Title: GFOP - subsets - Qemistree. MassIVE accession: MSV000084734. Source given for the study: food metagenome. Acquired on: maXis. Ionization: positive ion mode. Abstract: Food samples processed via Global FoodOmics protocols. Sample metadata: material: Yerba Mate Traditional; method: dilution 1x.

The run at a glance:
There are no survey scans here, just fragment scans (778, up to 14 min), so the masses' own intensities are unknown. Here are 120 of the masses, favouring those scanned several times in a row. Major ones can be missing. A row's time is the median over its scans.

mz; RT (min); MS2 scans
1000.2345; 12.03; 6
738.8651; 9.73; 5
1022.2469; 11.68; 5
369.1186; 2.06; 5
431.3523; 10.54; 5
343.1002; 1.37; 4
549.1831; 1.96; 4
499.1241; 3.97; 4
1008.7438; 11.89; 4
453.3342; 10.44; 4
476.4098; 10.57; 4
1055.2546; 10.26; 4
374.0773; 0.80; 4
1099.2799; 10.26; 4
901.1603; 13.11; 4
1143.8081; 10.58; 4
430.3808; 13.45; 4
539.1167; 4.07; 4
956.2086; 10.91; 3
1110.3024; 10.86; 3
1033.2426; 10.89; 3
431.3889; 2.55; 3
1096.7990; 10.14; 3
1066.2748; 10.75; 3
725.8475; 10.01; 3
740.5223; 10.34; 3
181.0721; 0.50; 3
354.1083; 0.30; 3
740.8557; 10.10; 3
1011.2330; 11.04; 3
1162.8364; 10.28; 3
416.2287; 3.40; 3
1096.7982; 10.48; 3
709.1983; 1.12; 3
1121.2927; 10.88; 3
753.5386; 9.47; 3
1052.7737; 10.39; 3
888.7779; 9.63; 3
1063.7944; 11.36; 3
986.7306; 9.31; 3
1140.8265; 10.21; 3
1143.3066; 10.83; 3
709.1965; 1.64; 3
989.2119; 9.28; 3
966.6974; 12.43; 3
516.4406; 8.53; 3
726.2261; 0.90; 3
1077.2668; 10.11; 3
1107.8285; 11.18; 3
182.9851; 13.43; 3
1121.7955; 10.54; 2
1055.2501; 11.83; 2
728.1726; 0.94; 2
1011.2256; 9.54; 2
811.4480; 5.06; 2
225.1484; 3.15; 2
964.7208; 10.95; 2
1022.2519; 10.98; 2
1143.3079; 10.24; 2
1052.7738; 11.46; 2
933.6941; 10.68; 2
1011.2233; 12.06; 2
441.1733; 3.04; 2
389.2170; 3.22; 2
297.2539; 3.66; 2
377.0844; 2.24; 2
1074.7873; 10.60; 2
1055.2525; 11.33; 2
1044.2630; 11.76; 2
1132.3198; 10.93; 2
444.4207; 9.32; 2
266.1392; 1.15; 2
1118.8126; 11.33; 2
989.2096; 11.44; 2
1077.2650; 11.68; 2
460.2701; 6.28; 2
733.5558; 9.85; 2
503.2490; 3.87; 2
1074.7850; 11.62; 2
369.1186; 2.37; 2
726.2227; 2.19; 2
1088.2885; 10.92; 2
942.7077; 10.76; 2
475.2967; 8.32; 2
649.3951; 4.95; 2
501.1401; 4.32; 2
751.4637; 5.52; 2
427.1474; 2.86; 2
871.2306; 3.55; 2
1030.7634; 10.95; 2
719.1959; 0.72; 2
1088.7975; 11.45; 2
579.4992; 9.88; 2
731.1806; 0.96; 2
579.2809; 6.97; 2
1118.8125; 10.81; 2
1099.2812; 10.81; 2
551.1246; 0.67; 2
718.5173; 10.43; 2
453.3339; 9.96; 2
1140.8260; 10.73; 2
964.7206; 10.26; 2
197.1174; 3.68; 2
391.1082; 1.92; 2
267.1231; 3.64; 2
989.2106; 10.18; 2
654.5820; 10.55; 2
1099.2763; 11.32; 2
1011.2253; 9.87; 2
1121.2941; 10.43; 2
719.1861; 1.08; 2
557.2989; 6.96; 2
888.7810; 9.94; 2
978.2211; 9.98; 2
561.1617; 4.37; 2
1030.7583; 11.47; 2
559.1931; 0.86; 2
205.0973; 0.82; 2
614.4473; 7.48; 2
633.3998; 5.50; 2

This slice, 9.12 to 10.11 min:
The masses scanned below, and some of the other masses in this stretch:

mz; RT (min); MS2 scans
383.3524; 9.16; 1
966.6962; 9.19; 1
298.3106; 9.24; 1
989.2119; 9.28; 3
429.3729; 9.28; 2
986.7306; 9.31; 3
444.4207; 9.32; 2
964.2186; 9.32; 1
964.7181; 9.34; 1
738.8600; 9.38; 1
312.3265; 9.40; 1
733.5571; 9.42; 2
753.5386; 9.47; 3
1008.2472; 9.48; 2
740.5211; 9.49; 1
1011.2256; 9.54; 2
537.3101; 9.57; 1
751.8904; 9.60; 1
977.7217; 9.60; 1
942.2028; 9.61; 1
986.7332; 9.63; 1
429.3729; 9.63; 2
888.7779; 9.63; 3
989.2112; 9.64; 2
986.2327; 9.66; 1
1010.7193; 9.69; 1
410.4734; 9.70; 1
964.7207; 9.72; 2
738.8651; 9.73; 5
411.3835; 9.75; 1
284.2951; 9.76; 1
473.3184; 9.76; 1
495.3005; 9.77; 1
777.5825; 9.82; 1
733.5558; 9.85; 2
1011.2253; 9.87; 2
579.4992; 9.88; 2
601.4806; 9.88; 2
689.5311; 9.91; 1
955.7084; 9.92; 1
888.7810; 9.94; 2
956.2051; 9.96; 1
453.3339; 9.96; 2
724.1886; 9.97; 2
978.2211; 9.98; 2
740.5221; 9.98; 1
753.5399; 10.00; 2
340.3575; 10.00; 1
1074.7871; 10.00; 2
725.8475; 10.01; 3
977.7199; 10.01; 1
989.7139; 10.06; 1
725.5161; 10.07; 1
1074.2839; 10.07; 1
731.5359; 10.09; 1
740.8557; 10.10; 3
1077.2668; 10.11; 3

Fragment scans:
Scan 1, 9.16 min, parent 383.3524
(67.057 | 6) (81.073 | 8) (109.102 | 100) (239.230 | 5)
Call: C24H47O3+; most likely C24H46O3 as [M+H]+. No structure assigned.
Annotated peaks: 109.102: C8H13+

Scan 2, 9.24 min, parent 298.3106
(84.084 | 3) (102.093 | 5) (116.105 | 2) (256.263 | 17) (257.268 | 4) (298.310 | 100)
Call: C19H40NO+; most likely C19H39NO as [M+H]+. No structure assigned.
Ranked candidates for C19H39NO [M+H]+: Hexadecanoic acid propylamide, CCCCCCCCCCCCCCCC(=O)NCCC 0.40 | Palmitoylisopropylamide, CCCCCCCCCCCCCCCC(=O)NC(C)C 0.06 | not listed 0.54
Annotated peaks: 256.263: C16H34NO+ (C3H6 lost) | 298.310: C19H40NO+ (precursor)

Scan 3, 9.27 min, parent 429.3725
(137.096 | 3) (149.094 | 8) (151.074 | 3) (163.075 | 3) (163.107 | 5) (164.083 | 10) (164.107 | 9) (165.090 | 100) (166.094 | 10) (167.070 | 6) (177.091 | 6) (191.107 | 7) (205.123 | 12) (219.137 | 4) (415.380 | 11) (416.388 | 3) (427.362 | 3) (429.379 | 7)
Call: Ion formula C29H49O2+; adduct and structure open. This scan alone may not settle the call.
Annotated peaks: 165.090: C10H13O2+ | 177.091: C11H13O2+ | 191.107: C12H15O2+ | 205.123: C13H17O2+

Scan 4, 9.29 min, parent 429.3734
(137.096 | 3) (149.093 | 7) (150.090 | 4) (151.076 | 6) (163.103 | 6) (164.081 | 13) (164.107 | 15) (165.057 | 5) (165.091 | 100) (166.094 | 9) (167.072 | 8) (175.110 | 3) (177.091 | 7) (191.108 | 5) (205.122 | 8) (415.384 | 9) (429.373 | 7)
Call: Ion formula C29H49O2+; adduct and structure open.
Annotated peaks: 151.076: C9H11O2+ | 165.091: C10H13O2+ | 177.091: C11H13O2+ | 205.122: C13H17O2+ | 429.373: C29H49O2+ (precursor)

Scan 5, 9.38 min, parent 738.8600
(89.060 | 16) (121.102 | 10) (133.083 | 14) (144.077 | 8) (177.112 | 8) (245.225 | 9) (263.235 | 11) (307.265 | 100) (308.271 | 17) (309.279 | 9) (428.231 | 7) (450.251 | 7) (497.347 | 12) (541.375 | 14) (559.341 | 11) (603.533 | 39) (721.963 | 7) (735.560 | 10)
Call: Small ions: 144.077 C5H10N3O2+, 89.060 C4H9O2+.

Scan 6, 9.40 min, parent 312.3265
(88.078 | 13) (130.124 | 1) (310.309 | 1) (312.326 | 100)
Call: Ion formula C20H42NO+; adduct and structure open. This scan alone may not settle the call.

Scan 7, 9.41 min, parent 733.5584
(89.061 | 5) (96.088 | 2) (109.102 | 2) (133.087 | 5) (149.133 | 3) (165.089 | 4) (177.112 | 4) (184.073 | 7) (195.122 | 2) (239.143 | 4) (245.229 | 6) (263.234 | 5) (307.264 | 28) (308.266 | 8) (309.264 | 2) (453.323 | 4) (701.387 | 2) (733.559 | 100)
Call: Small ions: 149.133 C11H17+.

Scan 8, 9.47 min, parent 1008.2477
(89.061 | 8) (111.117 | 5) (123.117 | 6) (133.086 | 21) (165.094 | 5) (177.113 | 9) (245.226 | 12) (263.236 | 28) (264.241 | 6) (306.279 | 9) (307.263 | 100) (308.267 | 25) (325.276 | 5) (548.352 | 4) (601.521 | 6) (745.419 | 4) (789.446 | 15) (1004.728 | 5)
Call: Small ions: 133.086 C6H13O3+, 123.117 C9H15+.

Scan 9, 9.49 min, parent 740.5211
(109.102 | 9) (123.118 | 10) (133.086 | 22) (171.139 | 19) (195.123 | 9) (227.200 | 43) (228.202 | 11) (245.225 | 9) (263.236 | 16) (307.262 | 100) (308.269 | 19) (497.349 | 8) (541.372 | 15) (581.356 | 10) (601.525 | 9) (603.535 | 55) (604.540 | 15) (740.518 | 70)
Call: Unassigned.

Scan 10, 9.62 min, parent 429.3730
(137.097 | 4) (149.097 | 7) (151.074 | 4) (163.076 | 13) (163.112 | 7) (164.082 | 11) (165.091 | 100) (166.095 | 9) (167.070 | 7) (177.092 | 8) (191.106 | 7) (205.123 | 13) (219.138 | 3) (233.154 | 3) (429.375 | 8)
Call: C29H49O2+; most likely C29H48O2 as [M+H]+. No structure assigned.
Annotated peaks: 137.097: C9H13O+ | 149.097: C10H13O+ | 163.076: C10H11O2+ | 163.112: C11H15O+ | 164.082: C10H12O2+• | 165.091: C10H13O2+ | 177.092: C11H13O2+ | 191.106: C12H15O2+ | 205.123: C13H17O2+ | 429.375: C29H49O2+ (precursor)

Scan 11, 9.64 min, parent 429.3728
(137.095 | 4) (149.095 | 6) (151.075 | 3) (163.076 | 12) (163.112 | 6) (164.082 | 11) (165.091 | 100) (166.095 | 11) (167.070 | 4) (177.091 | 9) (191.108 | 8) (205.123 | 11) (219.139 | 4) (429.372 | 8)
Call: C29H49O2+; most likely C29H48O2 as [M+H]+. No structure assigned.
Ranked candidates for C29H48O2 [M+H]+: Cc1c(C)c2c(c(C)c1O)CCC(C)(C=CCC(C)CCCC(C)CCCC(C)C)O2 0.19 | Cc1c(C)c2c(c(C)c1O)CCC(C)(CCCC(C)CCCC(C)CCC1CC1C)O2 0.05 | C=C(C)C(CCC(C)CCCC(C)C)CCC1(C)CCc2c(C)c(O)c(C)c(C)c2O1 0.04 | CCCCCCCCCCCCCC=CCC1(C)CCc2c(C)c(O)c(C)c(C)c2O1 0.03 | not listed 0.69
Annotated peaks: 137.095: C9H13O+ | 163.076: C10H11O2+ | 163.112: C11H15O+ | 165.091: C10H13O2+ | 177.091: C11H13O2+ | 191.108: C12H15O2+ | 205.123: C13H17O2+ | 429.372: C29H49O2+ (precursor)

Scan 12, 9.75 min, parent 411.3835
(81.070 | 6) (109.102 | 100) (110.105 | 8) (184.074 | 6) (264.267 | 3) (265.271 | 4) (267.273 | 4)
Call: Tentative composition C26H51O3+. This scan alone may not settle the call.
Annotated peaks: 81.070: C6H9+ | 109.102: C8H13+

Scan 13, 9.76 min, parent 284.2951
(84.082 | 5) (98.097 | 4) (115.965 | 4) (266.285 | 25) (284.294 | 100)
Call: C18H38NO+; most likely C18H37NO as [M+H]+. No structure assigned.
Annotated peaks: 98.097: C6H12N+ (C12H26O lost) | 266.285: C18H36N+ (H2O lost) | 284.294: C18H38NO+ (precursor)

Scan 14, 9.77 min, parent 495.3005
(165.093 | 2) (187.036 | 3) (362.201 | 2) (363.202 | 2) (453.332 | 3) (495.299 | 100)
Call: Tentative composition C33H39N2O2+. This scan alone may not settle the call.

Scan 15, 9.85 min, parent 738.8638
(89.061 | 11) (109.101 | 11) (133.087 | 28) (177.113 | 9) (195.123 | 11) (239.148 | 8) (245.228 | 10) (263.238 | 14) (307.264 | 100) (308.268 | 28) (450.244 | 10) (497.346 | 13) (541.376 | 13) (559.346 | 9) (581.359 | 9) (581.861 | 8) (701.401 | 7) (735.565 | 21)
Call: Small ions: 109.101 C8H13+.

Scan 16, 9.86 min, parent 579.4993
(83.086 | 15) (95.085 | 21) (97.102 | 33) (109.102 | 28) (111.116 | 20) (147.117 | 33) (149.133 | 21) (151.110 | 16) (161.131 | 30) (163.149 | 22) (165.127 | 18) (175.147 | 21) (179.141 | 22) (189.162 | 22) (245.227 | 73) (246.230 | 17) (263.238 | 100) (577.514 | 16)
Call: Tentative composition C36H67O5+.
Ranked candidates for C36H66O5 [M+H]+: CCCCCCC(O)CC=CCCCCCCCC(=O)OC(CC=CCCCCCCCC(=O)O)CCCCCC 0.16 | CCCCCCC(O)CC=CCCCCCCCC(=O)OC(=O)CCCCCCCC=CCC(O)CCCCCC 0.07 | CCCCCCC(CC=CCCCCCCCC(=O)O)OC(CC=CCCCCCCCC(=O)O)CCCCCC 0.05 | 10-[(Z)-10-hydroxyoctadec-12-enoyl]oxyoctadec-12-enoic acid, CCCCCC=CCC(O)CCCCCCCCC(=O)OC(CC=CCCCCC)CCCCCCCCC(=O)O 0.03 | not listed 0.69
Annotated peaks: 83.086: C6H11+ | 95.085: C7H11+ | 97.102: C7H13+ | 109.102: C8H13+ | 111.116: C8H15+ | 147.117: C11H15+ | 149.133: C11H17+ | 163.149: C12H19+ | 165.127: C11H17O+ | 245.227: C18H29+ | 263.238: C18H31O+

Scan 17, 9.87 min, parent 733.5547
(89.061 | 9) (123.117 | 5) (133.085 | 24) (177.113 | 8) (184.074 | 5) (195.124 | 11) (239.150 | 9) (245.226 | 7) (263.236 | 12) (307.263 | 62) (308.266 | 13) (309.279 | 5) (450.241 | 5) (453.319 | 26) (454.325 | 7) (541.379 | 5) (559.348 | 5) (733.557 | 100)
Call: Small ions: 123.117 C9H15+.

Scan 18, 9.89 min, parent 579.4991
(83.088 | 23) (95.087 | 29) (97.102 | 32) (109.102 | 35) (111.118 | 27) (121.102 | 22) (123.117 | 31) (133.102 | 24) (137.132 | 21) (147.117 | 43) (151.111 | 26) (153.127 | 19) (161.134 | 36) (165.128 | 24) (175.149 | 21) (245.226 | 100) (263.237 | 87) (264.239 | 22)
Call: Tentative composition C36H67O5+.
Ranked candidates for C36H66O5 [M+H]+: CCCCCCC(O)CC=CCCCCCCCC(=O)OC(CC=CCCCCCCCC(=O)O)CCCCCC 0.16 | CCCCCCC(O)CC=CCCCCCCCC(=O)OC(=O)CCCCCCCC=CCC(O)CCCCCC 0.07 | CCCCCCC(CC=CCCCCCCCC(=O)O)OC(CC=CCCCCCCCC(=O)O)CCCCCC 0.05 | 10-[(Z)-10-hydroxyoctadec-12-enoyl]oxyoctadec-12-enoic acid, CCCCCC=CCC(O)CCCCCCCCC(=O)OC(CC=CCCCCC)CCCCCCCCC(=O)O 0.03 | not listed 0.69
Annotated peaks: 97.102: C7H13+ | 121.102: C9H13+ | 123.117: C9H15+ | 133.102: C10H13+ | 137.132: C10H17+ | 147.117: C11H15+ | 151.111: C10H15O+ | 153.127: C10H17O+ | 161.134: C12H17+ | 165.128: C11H17O+ | 175.149: C13H19+ | 245.226: C18H29+ | 263.237: C18H31O+

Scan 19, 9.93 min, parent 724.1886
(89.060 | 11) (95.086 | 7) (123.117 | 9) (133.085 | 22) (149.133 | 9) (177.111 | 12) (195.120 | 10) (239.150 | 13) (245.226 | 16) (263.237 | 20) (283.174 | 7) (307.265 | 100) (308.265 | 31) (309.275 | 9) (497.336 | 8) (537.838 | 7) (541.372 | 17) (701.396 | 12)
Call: Small ions: 123.117 C9H15+, 89.060 C4H9O2+.

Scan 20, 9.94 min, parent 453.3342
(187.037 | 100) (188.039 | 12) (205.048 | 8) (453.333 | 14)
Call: Tentative composition C28H46NaO3+.
Ranked candidates for C28H46O3 [M+Na]+: Cc1c(O)cc2c(c1C=O)OC(C)(CCCC(C)CCCC(C)CCCC(C)C)CC2 0.11 | Cc1cc(O)c(C=O)c2c1OC(C)(CCCC(C)CCCC(C)CCCC(C)C)CC2 0.10 | CC(=O)c1c(O)ccc2c1OC(C)(CCCC(C)CCCC(C)CCCC(C)C)CC2 0.06 | CC(=O)c1cc2c(cc1O)OC(C)(CCCC(C)CCCC(C)CCCC(C)C)CC2 0.04 | not listed 0.69
Annotated peaks: 187.037: C9H8NaO3+ | 453.333: C28H46NaO3+ (precursor)

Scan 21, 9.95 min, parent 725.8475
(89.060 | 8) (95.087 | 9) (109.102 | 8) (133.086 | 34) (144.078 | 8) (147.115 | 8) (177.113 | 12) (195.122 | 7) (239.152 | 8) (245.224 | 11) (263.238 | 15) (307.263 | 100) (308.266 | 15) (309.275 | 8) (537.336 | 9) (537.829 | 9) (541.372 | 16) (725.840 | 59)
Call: Small ions: 133.086 C6H13O3+, 109.102 C8H13+, 89.060 C4H9O2+.

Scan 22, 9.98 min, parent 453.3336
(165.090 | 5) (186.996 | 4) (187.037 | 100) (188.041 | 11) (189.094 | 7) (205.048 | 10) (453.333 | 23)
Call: Tentative composition C28H46NaO3+.
Ranked candidates for C28H46O3 [M+Na]+: Cc1c(O)cc2c(c1C=O)OC(C)(CCCC(C)CCCC(C)CCCC(C)C)CC2 0.11 | Cc1cc(O)c(C=O)c2c1OC(C)(CCCC(C)CCCC(C)CCCC(C)C)CC2 0.10 | CC(=O)c1c(O)ccc2c1OC(C)(CCCC(C)CCCC(C)CCCC(C)C)CC2 0.06 | CC(=O)c1cc2c(cc1O)OC(C)(CCCC(C)CCCC(C)CCCC(C)C)CC2 0.04 | not listed 0.69
Annotated peaks: 187.037: C9H8NaO3+ | 453.333: C28H46NaO3+ (precursor)

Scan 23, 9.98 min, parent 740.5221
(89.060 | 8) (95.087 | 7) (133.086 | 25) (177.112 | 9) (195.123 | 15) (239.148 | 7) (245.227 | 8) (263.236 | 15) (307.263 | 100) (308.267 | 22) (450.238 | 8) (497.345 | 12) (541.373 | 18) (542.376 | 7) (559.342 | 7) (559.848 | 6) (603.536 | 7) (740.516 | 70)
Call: Small ions: 133.086 C6H13O3+, 89.060 C4H9O2+.

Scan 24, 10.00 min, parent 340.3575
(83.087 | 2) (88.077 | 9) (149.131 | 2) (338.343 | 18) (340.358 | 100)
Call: Ion formula C22H46NO+; adduct and structure open.

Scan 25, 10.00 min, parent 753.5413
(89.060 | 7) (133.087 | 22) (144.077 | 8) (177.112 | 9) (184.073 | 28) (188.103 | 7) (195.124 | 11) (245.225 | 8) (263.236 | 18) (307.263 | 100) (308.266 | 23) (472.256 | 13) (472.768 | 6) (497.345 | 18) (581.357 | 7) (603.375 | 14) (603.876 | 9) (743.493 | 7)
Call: Small ions: 144.077 C5H10N3O2+, 89.060 C4H9O2+.

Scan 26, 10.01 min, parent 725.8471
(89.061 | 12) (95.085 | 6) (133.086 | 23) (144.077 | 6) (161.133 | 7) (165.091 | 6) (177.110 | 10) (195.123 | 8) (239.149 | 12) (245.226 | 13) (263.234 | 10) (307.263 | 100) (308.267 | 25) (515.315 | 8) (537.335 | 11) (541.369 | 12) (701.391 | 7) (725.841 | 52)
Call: Small ions: 161.133 C12H17+, 144.077 C5H10N3O2+.

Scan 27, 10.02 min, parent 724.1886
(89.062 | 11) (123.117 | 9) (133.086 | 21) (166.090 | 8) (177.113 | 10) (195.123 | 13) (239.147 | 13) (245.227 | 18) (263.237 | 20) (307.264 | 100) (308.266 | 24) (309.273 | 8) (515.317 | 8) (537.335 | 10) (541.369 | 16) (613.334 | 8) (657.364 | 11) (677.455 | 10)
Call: Small ions: 133.086 C6H13O3+, 123.117 C9H15+.

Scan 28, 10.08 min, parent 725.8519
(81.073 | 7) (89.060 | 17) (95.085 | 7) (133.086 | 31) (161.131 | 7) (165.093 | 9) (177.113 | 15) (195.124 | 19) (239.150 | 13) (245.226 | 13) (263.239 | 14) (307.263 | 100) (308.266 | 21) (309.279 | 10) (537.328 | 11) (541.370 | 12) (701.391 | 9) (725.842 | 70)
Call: Small ions: 133.086 C6H13O3+, 89.060 C4H9O2+.

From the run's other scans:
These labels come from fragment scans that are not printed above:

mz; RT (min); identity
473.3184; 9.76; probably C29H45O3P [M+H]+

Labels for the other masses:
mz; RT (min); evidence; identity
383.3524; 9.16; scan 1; probably C24H46O3 [M+H]+
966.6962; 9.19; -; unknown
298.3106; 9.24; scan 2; probably C19H39NO [M+H]+
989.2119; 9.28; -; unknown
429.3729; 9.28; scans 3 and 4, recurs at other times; probably C29H49O2+ (perhaps background, or a peak's tail)
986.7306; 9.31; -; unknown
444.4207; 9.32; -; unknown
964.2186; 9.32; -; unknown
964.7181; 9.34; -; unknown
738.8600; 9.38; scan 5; unknown
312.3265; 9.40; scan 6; probably C20H42NO+
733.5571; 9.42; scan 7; unknown
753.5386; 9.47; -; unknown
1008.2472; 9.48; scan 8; unknown
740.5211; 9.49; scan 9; unknown
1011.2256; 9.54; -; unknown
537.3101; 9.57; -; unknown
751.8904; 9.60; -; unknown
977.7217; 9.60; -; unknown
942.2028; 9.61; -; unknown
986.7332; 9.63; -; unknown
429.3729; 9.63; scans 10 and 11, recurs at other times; probably C29H48O2 [M+H]+ (perhaps background, or a peak's tail)
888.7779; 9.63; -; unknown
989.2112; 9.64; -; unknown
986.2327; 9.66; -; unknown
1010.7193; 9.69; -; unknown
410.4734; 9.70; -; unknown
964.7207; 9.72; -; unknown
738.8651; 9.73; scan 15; unknown
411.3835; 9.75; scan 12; tentatively C26H51O3+
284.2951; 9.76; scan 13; probably C18H37NO [M+H]+
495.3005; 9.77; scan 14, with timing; tentatively C33H39N2O2+, though it may just be [M+Na]+ of the molecule that gives 473.3184 (C29H45O3P)
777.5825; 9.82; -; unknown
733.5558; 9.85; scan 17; unknown
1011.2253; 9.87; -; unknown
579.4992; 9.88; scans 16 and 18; tentatively C36H67O5+
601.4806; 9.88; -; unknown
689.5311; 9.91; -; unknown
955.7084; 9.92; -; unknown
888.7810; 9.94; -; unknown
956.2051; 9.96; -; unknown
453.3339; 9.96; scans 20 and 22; tentatively C28H46NaO3+
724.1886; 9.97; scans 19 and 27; unknown
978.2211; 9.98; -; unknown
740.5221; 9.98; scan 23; unknown
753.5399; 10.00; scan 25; unknown
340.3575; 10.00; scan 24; probably C22H46NO+
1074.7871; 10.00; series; likely a PEG-type polymer or detergent, in a series with steps of C2H4O
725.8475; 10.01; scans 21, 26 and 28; unknown
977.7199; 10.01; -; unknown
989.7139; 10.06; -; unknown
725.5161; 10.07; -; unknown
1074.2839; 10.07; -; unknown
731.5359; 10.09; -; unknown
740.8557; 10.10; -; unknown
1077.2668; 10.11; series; likely a PEG-type polymer or detergent, in a series with steps of C2H4O